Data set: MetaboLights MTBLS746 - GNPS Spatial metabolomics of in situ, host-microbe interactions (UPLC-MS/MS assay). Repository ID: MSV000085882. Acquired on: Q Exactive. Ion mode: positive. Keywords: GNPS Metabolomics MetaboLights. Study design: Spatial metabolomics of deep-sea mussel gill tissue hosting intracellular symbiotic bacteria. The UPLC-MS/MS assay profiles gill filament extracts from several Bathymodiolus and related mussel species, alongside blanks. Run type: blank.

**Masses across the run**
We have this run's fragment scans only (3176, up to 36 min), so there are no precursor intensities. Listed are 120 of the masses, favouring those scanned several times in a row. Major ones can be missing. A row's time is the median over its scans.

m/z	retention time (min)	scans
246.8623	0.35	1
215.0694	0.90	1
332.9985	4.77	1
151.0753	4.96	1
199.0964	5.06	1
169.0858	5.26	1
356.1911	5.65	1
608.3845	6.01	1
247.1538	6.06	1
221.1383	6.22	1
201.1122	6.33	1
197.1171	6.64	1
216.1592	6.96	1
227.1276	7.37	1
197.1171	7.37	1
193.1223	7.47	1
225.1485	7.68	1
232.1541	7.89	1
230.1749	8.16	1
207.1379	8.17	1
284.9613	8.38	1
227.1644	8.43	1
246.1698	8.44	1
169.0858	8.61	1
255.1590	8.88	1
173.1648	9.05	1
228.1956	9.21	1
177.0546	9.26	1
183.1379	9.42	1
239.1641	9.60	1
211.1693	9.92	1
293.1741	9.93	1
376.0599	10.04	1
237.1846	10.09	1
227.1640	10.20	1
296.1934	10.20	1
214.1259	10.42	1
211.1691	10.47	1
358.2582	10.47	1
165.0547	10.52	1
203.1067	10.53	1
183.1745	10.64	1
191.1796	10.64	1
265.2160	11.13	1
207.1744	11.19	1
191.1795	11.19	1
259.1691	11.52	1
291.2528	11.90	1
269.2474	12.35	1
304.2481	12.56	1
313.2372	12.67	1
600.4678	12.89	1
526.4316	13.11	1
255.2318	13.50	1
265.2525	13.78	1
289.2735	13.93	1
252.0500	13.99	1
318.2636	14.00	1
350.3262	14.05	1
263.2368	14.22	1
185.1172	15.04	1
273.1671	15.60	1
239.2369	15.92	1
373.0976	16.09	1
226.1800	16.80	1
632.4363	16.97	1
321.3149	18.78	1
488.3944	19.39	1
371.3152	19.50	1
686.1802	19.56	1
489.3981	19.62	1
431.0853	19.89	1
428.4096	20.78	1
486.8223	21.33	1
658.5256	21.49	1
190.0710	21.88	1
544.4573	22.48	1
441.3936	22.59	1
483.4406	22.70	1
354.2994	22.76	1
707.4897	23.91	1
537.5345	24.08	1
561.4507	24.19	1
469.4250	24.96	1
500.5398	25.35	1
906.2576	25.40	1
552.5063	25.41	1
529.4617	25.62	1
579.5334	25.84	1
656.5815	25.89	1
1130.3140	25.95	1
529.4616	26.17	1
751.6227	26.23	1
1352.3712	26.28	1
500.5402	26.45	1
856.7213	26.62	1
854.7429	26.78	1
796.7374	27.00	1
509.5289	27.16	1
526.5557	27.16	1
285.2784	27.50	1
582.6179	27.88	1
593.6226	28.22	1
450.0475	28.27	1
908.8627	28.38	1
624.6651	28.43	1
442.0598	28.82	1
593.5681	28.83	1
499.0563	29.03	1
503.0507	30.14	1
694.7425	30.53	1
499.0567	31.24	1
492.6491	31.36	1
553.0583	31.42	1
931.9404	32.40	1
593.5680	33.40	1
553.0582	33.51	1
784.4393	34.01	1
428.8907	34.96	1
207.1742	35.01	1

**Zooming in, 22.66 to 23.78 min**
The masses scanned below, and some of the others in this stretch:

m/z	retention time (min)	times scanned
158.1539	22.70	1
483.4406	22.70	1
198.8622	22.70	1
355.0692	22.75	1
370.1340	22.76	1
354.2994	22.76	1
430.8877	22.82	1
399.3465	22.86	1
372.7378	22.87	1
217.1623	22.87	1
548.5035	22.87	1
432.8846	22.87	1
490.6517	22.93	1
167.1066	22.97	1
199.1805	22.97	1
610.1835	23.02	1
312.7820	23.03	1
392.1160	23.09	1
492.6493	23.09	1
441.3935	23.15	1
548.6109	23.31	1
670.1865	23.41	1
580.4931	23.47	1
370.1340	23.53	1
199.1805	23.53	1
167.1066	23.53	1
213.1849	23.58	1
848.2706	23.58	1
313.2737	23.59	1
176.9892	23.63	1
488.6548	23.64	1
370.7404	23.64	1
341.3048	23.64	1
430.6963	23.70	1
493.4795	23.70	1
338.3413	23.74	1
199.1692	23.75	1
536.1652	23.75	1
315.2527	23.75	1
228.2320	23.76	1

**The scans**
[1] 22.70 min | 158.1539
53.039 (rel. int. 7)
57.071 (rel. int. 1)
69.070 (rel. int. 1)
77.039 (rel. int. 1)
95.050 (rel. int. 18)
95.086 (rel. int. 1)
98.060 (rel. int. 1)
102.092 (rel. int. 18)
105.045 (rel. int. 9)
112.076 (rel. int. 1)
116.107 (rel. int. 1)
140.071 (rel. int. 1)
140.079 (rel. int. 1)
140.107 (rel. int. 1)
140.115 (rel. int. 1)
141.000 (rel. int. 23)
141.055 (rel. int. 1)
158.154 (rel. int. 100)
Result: C9H20NO+; most likely C9H19NO as [M+H]+. No structure assigned.

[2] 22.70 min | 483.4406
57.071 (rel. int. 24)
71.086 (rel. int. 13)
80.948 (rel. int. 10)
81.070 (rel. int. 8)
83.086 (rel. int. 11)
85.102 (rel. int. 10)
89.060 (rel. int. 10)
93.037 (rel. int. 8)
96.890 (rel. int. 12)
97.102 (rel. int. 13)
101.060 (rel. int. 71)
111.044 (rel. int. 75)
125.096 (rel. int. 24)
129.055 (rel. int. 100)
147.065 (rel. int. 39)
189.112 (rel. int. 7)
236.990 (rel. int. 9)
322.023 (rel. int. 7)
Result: C30H59O4+; most likely C30H58O4 as [M+H]+. No structure assigned. Class: Fatty Acyls.
Candidates for C30H58O4 [M+H]+, with the chance of each: 6-oxo-6-tetracosoxyhexanoic acid, CCCCCCCCCCCCCCCCCCCCCCCCOC(=O)CCCCC(=O)O, p=0.08 | didodecyl hexanedioate, CCCCCCCCCCCCOC(=O)CCCCC(=O)OCCCCCCCCCCCC, p=0.06 | 6-O-tridecyl 1-O-undecyl hexanedioate, CCCCCCCCCCCCCOC(=O)CCCCC(=O)OCCCCCCCCCCC, p=0.04 | other, p=0.82
Fragment ions: 189.112 C9H17O4+ | 147.065 C6H11O4+ | 129.055 C6H9O3+ | 125.096 C8H13O+ | 111.044 C6H7O2+ | 101.060 C5H9O2+ | 97.102 C7H13+ | 85.102 C6H13+ | 83.086 C6H11+ | 81.070 C6H9+ | 71.086 C5H11+ | 57.071 C4H9+

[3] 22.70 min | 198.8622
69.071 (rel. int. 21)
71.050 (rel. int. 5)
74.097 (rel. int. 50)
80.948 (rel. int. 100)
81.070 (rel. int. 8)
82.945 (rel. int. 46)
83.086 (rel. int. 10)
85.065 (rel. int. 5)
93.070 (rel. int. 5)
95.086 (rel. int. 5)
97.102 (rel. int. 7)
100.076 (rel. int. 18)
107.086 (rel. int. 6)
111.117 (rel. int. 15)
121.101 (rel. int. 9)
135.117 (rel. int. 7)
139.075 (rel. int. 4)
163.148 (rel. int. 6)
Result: No formula scored well. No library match.

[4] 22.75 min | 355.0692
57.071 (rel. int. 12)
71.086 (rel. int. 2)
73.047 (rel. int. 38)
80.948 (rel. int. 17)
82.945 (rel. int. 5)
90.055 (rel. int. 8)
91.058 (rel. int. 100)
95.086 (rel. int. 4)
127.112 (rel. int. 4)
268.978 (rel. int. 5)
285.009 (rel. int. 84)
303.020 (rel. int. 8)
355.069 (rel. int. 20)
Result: Reads as siloxane background ion.

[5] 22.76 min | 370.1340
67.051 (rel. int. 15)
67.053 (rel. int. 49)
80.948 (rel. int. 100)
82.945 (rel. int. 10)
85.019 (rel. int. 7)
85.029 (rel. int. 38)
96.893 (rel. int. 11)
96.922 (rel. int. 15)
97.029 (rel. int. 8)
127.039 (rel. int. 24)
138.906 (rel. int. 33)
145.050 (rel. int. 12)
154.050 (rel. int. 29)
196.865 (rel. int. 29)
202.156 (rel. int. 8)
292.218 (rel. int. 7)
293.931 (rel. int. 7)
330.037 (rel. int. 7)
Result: Low-mass fragments fit 97.029 C5H5O2+, 85.029 C4H5O2+. No formula scored well. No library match.

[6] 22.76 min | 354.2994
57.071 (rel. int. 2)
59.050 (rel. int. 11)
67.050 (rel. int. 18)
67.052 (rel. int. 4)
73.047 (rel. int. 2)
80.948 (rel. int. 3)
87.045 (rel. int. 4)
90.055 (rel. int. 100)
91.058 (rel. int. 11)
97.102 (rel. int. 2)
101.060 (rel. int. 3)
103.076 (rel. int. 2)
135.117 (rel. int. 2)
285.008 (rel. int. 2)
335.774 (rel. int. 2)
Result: C21H40NO3+; most likely C21H39NO3 as [M+H]+. No structure assigned. Class: Carboxylic acids and derivatives.
Fragment ions: 90.055 C3H8NO2+ | 59.050 C3H7O+

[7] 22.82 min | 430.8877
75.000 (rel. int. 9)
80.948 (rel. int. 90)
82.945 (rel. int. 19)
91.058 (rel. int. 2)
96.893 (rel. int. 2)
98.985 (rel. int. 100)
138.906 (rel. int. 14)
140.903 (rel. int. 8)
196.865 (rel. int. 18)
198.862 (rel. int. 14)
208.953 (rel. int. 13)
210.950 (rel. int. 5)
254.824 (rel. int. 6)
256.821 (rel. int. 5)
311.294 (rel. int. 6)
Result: Reads as inorganic or metal-containing ion.

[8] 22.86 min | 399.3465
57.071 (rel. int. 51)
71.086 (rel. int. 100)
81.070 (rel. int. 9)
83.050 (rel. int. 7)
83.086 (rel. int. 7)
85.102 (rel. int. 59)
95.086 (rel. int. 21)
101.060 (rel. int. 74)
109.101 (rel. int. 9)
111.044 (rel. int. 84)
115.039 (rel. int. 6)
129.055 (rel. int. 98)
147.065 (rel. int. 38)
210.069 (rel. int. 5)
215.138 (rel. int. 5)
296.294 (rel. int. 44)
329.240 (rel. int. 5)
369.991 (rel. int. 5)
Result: C24H47O4+; most likely C24H46O4 as [M+H]+. No structure assigned. Class: Fatty Acyls.
Candidates for C24H46O4 [M+H]+, with the chance of each: bis(7-methyloctyl) hexanedioate, CC(C)CCCCCCOC(=O)CCCCC(=O)OCCCCCCC(C)C, p=0.16 | dinonyl hexanedioate, CCCCCCCCCOC(=O)CCCCC(=O)OCCCCCCCCC, p=0.03 | other, p=0.81
Fragment ions: 147.065 C6H11O4+ | 129.055 C6H9O3+ | 115.039 C5H7O3+ | 111.044 C6H7O2+ | 109.101 C8H13+ | 101.060 C5H9O2+ | 95.086 C7H11+ | 85.102 C6H13+ | 83.086 C6H11+ | 83.050 C5H7O+ | 81.070 C6H9+ | 71.086 C5H11+ | 57.071 C4H9+

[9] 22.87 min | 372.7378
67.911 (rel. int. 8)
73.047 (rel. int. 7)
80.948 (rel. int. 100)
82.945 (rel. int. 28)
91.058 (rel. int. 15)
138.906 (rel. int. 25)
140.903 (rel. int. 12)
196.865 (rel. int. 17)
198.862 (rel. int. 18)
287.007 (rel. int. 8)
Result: Reads as inorganic or metal-containing ion.

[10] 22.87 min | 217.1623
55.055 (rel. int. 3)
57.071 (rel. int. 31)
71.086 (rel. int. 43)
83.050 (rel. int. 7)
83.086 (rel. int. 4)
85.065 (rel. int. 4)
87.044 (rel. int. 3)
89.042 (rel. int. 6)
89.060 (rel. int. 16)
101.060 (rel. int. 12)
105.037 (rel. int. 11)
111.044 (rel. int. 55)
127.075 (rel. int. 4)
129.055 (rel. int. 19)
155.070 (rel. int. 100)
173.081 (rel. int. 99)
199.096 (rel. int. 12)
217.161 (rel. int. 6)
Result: Low-mass fragments fit 71.086 C5H11+, 57.071 C4H9+. No formula scored well. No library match.

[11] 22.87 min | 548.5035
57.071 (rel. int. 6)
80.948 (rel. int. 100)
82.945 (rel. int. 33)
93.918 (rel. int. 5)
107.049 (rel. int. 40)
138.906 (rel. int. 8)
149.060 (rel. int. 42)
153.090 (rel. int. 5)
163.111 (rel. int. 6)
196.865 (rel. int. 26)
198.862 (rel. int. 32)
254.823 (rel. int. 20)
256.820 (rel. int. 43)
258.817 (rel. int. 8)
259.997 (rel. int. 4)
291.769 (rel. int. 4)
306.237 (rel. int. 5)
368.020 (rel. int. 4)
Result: Low-mass fragments fit 107.049 C7H7O+, 57.071 C4H9+. No formula scored well. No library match.

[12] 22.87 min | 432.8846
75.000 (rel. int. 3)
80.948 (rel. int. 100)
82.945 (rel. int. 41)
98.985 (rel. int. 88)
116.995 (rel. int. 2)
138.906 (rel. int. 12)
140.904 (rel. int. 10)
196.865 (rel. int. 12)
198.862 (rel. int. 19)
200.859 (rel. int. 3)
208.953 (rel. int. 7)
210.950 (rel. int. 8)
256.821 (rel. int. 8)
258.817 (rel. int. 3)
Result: Reads as inorganic or metal-containing ion.

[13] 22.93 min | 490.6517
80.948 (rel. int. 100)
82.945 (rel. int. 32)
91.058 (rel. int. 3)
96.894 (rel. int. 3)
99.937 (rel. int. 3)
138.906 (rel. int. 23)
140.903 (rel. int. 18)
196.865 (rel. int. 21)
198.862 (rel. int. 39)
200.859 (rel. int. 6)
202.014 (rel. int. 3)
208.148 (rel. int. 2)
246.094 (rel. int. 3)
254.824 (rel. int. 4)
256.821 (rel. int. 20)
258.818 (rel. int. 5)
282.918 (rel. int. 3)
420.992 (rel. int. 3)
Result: Reads as inorganic or metal-containing ion.

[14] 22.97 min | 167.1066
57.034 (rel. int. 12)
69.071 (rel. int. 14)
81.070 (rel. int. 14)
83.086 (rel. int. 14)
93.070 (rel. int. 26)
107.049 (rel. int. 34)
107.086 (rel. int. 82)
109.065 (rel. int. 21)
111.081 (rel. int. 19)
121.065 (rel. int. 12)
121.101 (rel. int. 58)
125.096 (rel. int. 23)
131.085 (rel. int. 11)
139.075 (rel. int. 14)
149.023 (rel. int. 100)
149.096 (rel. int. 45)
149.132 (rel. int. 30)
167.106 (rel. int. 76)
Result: C10H15O2+; most likely C10H14O2 as [M+H]+. No structure assigned.
Fragment ions: 167.106 C10H15O2+ precursor | 149.096 C10H13O+ | 139.075 C8H11O2+ | 131.085 C10H11+ | 125.096 C8H13O+ | 121.101 C9H13+ | 121.065 C8H9O+ | 111.081 C7H11O+ | 109.065 C7H9O+ | 107.086 C8H11+ | 107.049 C7H7O+ | 93.070 C7H9+ | 83.086 C6H11+ | 81.070 C6H9+ | 69.071 C5H9+ | 57.034 C3H5O+

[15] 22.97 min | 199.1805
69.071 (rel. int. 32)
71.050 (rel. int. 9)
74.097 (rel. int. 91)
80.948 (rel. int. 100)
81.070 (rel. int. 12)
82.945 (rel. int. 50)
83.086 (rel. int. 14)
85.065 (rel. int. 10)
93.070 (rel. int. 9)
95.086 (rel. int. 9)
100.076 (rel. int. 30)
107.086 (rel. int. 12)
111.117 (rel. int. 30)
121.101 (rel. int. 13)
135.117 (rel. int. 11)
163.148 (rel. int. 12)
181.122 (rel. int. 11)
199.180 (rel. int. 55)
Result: Best ion formula, uncertain: C11H23N2O+. This spectrum alone may not be enough to confirm it.
Candidates for C11H22N2O [M+H]+, with the chance of each: 3-cyclohexyl-1,1-diethylurea, CCN(CC)C(=O)NC1CCCCC1, p=0.10 | other, p=0.90
Fragment ions: 199.180 C11H23N2O+ precursor | 135.117 C10H15+ | 121.101 C9H13+ | 111.117 C8H15+ | 107.086 C8H11+ | 100.076 C5H10NO+ | 95.086 C7H11+ | 93.070 C7H9+ | 85.065 C5H9O+ | 83.086 C6H11+ | 81.070 C6H9+ | 74.097 C4H12N+ | 71.050 C4H7O+ | 69.071 C5H9+

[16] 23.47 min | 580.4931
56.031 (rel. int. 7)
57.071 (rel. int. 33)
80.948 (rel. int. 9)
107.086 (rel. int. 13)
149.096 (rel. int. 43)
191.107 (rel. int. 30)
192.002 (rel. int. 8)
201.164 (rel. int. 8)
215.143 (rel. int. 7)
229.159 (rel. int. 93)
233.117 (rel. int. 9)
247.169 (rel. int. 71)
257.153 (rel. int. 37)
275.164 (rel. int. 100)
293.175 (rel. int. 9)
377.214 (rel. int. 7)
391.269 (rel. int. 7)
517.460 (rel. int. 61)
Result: C35H66NO5+; most likely C35H62O5 as [M+NH4]+. No structure assigned.
Fragment ions: 293.175 C17H25O4+ | 275.164 C17H23O3+ | 229.159 C16H21O+ | 215.143 C15H19O+ | 201.164 C15H21+ | 191.107 C12H15O2+ | 149.096 C10H13O+ | 107.086 C8H11+ | 57.071 C4H9+

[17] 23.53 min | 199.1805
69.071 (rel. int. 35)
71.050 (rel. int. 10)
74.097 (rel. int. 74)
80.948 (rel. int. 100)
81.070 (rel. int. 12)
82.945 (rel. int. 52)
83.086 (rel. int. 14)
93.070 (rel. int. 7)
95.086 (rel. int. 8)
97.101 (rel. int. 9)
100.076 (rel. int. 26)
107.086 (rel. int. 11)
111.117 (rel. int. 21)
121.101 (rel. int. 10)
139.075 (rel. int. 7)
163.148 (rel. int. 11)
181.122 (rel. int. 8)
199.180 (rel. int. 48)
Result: Best ion formula, uncertain: C11H23N2O+. This spectrum alone may not be enough to confirm it.
Candidates for C11H22N2O [M+H]+, with the chance of each: 3-cyclohexyl-1,1-diethylurea, CCN(CC)C(=O)NC1CCCCC1, p=0.10 | other, p=0.90
Fragment ions: 199.180 C11H23N2O+ precursor | 121.101 C9H13+ | 111.117 C8H15+ | 107.086 C8H11+ | 100.076 C5H10NO+ | 97.101 C7H13+ | 95.086 C7H11+ | 93.070 C7H9+ | 83.086 C6H11+ | 81.070 C6H9+ | 74.097 C4H12N+ | 71.050 C4H7O+ | 69.071 C5H9+

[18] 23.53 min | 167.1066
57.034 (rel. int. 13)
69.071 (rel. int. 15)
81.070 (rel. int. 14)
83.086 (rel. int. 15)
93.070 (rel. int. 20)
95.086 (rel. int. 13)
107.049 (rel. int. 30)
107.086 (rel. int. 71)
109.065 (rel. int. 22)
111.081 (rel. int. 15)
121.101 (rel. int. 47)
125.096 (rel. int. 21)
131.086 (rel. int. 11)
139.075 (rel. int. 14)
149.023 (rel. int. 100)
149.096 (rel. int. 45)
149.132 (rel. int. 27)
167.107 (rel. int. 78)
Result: C10H15O2+; most likely C10H14O2 as [M+H]+. No structure assigned.
Fragment ions: 167.107 C10H15O2+ precursor | 149.096 C10H13O+ | 139.075 C8H11O2+ | 131.086 C10H11+ | 125.096 C8H13O+ | 121.101 C9H13+ | 111.081 C7H11O+ | 109.065 C7H9O+ | 107.086 C8H11+ | 107.049 C7H7O+ | 95.086 C7H11+ | 93.070 C7H9+ | 83.086 C6H11+ | 81.070 C6H9+ | 69.071 C5H9+ | 57.034 C3H5O+

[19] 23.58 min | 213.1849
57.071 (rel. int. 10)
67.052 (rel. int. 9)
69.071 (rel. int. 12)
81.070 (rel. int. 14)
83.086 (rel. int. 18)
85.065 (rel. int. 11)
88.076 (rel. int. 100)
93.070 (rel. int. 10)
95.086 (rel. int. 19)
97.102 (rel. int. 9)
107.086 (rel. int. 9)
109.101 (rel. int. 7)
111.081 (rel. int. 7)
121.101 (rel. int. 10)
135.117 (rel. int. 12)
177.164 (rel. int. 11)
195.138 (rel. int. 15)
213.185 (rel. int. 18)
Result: Composition C13H25O2+; not identified further.

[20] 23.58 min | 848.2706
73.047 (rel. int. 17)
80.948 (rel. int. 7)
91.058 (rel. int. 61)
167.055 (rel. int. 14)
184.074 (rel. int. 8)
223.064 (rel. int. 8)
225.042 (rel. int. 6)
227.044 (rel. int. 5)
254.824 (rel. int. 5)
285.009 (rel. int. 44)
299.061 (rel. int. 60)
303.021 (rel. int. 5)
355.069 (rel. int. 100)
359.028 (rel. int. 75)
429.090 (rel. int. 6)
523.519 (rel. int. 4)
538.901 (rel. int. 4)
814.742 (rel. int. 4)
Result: Reads as siloxane background ion.

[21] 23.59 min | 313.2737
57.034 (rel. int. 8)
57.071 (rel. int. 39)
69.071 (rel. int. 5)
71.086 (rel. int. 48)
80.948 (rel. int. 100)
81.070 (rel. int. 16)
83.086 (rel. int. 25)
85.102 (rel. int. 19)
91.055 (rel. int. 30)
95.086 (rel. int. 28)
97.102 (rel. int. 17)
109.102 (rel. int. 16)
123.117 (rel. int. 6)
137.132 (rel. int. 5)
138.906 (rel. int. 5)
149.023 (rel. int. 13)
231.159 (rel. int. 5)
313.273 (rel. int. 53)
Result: Composition C19H37O3+; not identified further.
Fragment ions: 313.273 C19H37O3+ precursor | 137.132 C10H17+ | 123.117 C9H15+ | 109.102 C8H13+ | 97.102 C7H13+ | 95.086 C7H11+ | 91.055 C7H7+ | 85.102 C6H13+ | 83.086 C6H11+ | 81.070 C6H9+ | 71.086 C5H11+ | 69.071 C5H9+ | 57.071 C4H9+ | 57.034 C3H5O+

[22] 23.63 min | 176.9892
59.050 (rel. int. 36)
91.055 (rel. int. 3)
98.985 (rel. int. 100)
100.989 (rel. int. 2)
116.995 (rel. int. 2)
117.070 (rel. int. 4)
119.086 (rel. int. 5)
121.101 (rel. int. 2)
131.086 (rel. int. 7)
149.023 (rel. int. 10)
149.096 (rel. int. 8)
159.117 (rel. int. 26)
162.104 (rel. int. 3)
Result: No formula scored well. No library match.

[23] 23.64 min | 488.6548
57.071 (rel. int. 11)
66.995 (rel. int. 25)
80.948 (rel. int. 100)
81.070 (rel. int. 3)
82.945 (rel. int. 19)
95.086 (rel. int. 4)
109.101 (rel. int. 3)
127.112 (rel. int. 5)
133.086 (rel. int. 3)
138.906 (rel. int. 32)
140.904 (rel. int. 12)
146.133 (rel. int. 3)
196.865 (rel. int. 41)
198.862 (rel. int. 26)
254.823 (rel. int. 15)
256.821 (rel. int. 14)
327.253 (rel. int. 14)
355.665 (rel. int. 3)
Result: Reads as inorganic or metal-containing ion.

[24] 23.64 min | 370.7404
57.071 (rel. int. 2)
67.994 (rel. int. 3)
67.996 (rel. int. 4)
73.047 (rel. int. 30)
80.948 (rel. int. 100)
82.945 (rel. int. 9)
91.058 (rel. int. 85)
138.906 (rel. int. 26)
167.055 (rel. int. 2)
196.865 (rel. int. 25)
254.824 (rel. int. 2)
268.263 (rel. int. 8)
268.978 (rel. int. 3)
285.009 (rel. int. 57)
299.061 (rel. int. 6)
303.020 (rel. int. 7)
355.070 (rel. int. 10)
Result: Reads as salt cluster ion (Cl6Na7+).

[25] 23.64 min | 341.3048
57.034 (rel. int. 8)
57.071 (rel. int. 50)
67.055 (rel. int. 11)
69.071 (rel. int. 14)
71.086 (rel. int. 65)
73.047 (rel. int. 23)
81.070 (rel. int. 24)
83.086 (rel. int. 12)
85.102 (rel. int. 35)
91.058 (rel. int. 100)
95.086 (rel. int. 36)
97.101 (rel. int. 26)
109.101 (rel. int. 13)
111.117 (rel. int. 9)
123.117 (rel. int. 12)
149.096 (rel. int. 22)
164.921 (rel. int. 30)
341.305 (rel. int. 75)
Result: Composition C21H41O3+; not identified further. Class: Glycerolipids.
Fragment ions: 341.305 C21H41O3+ precursor | 149.096 C10H13O+ | 123.117 C9H15+ | 111.117 C8H15+ | 109.101 C8H13+ | 97.101 C7H13+ | 95.086 C7H11+ | 85.102 C6H13+ | 83.086 C6H11+ | 81.070 C6H9+ | 71.086 C5H11+ | 69.071 C5H9+ | 67.055 C5H7+ | 57.071 C4H9+ | 57.034 C3H5O+

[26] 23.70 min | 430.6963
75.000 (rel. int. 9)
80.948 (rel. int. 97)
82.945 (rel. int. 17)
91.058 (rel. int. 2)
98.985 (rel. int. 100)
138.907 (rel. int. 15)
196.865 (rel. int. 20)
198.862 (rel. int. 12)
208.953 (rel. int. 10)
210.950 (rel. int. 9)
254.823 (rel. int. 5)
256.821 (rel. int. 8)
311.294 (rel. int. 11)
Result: Reads as inorganic or metal-containing ion.

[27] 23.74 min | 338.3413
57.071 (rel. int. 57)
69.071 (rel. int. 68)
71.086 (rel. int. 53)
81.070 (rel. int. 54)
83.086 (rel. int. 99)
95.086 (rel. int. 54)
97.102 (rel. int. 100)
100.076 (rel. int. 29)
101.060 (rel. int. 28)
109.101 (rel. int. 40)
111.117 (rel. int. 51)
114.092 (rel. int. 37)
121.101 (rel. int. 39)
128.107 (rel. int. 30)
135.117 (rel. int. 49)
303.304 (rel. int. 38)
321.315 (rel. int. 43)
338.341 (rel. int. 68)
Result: C22H44NO+; most likely C22H43NO as [M+H]+. No structure assigned. Class: Fatty Acyls.
Fragment ions: 338.341 C22H44NO+ precursor | 321.315 C22H41O+ | 135.117 C10H15+ | 128.107 C7H14NO+ | 121.101 C9H13+ | 114.092 C6H12NO+ | 111.117 C8H15+ | 109.101 C8H13+ | 100.076 C5H10NO+ | 97.102 C7H13+ | 95.086 C7H11+ | 83.086 C6H11+ | 81.070 C6H9+ | 71.086 C5H11+ | 69.071 C5H9+ | 57.071 C4H9+

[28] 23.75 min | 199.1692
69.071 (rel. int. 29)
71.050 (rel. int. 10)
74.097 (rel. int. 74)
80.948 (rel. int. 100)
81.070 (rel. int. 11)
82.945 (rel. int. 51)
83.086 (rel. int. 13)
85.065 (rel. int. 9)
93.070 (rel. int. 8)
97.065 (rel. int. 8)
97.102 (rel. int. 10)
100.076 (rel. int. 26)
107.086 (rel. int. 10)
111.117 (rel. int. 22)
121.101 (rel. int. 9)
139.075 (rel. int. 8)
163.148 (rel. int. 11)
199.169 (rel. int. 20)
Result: C12H23O2+; most likely C12H22O2 as [M+H]+. No structure assigned. Much of the strong signal is not assigned to this ion.

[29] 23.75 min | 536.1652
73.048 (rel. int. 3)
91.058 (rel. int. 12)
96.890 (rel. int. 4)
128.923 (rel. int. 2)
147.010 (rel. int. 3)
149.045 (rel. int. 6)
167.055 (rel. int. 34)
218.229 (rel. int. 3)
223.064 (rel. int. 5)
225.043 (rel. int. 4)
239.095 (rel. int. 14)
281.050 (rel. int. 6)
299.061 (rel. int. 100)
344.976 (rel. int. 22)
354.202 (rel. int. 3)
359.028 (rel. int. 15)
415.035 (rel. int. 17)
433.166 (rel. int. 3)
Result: Reads as siloxane background ion.

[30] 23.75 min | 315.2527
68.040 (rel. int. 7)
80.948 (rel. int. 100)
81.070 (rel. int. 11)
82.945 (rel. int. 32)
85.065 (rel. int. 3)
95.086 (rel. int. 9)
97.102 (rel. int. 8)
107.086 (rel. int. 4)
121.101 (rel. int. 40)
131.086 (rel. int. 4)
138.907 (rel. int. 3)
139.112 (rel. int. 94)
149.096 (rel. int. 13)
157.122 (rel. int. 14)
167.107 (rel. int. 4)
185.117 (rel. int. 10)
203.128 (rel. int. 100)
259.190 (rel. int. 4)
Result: C18H35O4+; most likely C18H34O4 as [M+H]+. No structure assigned. Class: Fatty Acyls.
Candidates for C18H34O4 [M+H]+, with the chance of each: Dibutyl sebacate, CCCCOC(=O)CCCCCCCCC(=O)OCCCC, p=0.28 | bis(2-methylpropyl) decanedioate, CC(C)COC(=O)CCCCCCCCC(=O)OCC(C)C, p=0.06 | 1-O-butyl 10-O-(2-methylpropyl) decanedioate, CCCCOC(=O)CCCCCCCCC(=O)OCC(C)C, p=0.03 | other, p=0.63
Fragment ions: 203.128 C10H19O4+ | 185.117 C10H17O3+ | 167.107 C10H15O2+ | 157.122 C9H17O2+ | 149.096 C10H13O+ | 139.112 C9H15O+ | 131.086 C10H11+ | 121.101 C9H13+ | 97.102 C7H13+ | 95.086 C7H11+ | 81.070 C6H9+

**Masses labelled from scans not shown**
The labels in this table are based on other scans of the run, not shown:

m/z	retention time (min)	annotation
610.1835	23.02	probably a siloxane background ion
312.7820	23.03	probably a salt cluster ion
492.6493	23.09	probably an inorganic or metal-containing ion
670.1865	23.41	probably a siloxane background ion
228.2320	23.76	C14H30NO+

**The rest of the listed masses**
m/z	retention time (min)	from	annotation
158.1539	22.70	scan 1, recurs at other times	probably C9H19NO [M+H]+ (perhaps background, or a peak's tail)
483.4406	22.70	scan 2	probably C30H58O4 [M+H]+
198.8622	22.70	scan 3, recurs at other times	unlabelled (perhaps background, or a peak's tail)
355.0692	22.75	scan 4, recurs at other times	probably a siloxane background ion (perhaps background, or a peak's tail)
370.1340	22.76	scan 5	unlabelled
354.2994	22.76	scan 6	probably C21H39NO3 [M+H]+
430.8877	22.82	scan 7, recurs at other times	probably an inorganic or metal-containing ion (perhaps background, or a peak's tail)
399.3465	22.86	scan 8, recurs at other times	probably C24H46O4 [M+H]+ (perhaps background, or a peak's tail)
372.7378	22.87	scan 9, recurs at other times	probably an inorganic or metal-containing ion (perhaps background, or a peak's tail)
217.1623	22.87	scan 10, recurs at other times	unlabelled (perhaps background, or a peak's tail)
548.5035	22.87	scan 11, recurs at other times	unlabelled (perhaps background, or a peak's tail)
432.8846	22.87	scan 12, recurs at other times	probably an inorganic or metal-containing ion (perhaps background, or a peak's tail)
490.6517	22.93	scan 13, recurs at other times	probably an inorganic or metal-containing ion (perhaps background, or a peak's tail)
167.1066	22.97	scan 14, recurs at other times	probably C10H14O2 [M+H]+ (perhaps background, or a peak's tail)
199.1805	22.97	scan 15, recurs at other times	tentatively C11H23N2O+ (perhaps background, or a peak's tail)
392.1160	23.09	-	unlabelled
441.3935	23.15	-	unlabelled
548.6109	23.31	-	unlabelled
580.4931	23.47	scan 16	probably C35H62O5 [M+NH4]+
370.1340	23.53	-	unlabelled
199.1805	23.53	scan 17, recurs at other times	tentatively C11H23N2O+ (perhaps background, or a peak's tail)
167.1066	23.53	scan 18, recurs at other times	probably C10H14O2 [M+H]+ (perhaps background, or a peak's tail)
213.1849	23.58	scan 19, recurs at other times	probably C13H25O2+ (perhaps background, or a peak's tail)
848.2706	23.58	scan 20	probably a siloxane background ion
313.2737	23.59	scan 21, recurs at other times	C19H37O3+ (perhaps background, or a peak's tail)
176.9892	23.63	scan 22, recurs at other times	unlabelled (perhaps background, or a peak's tail)
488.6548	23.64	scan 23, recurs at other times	probably an inorganic or metal-containing ion (perhaps background, or a peak's tail)
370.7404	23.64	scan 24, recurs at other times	probably a salt cluster ion (perhaps background, or a peak's tail)
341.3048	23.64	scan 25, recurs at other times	C21H41O3+ (perhaps background, or a peak's tail)
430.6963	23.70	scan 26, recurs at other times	probably an inorganic or metal-containing ion (perhaps background, or a peak's tail)
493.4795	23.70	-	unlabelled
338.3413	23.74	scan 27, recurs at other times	probably C22H43NO [M+H]+ (perhaps background, or a peak's tail)
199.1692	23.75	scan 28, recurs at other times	probably C12H22O2 [M+H]+ (the spectrum may be mixed) (perhaps background, or a peak's tail)
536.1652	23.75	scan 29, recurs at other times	probably a siloxane background ion (perhaps background, or a peak's tail)
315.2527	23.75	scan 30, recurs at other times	probably C18H34O4 [M+H]+ (perhaps background, or a peak's tail)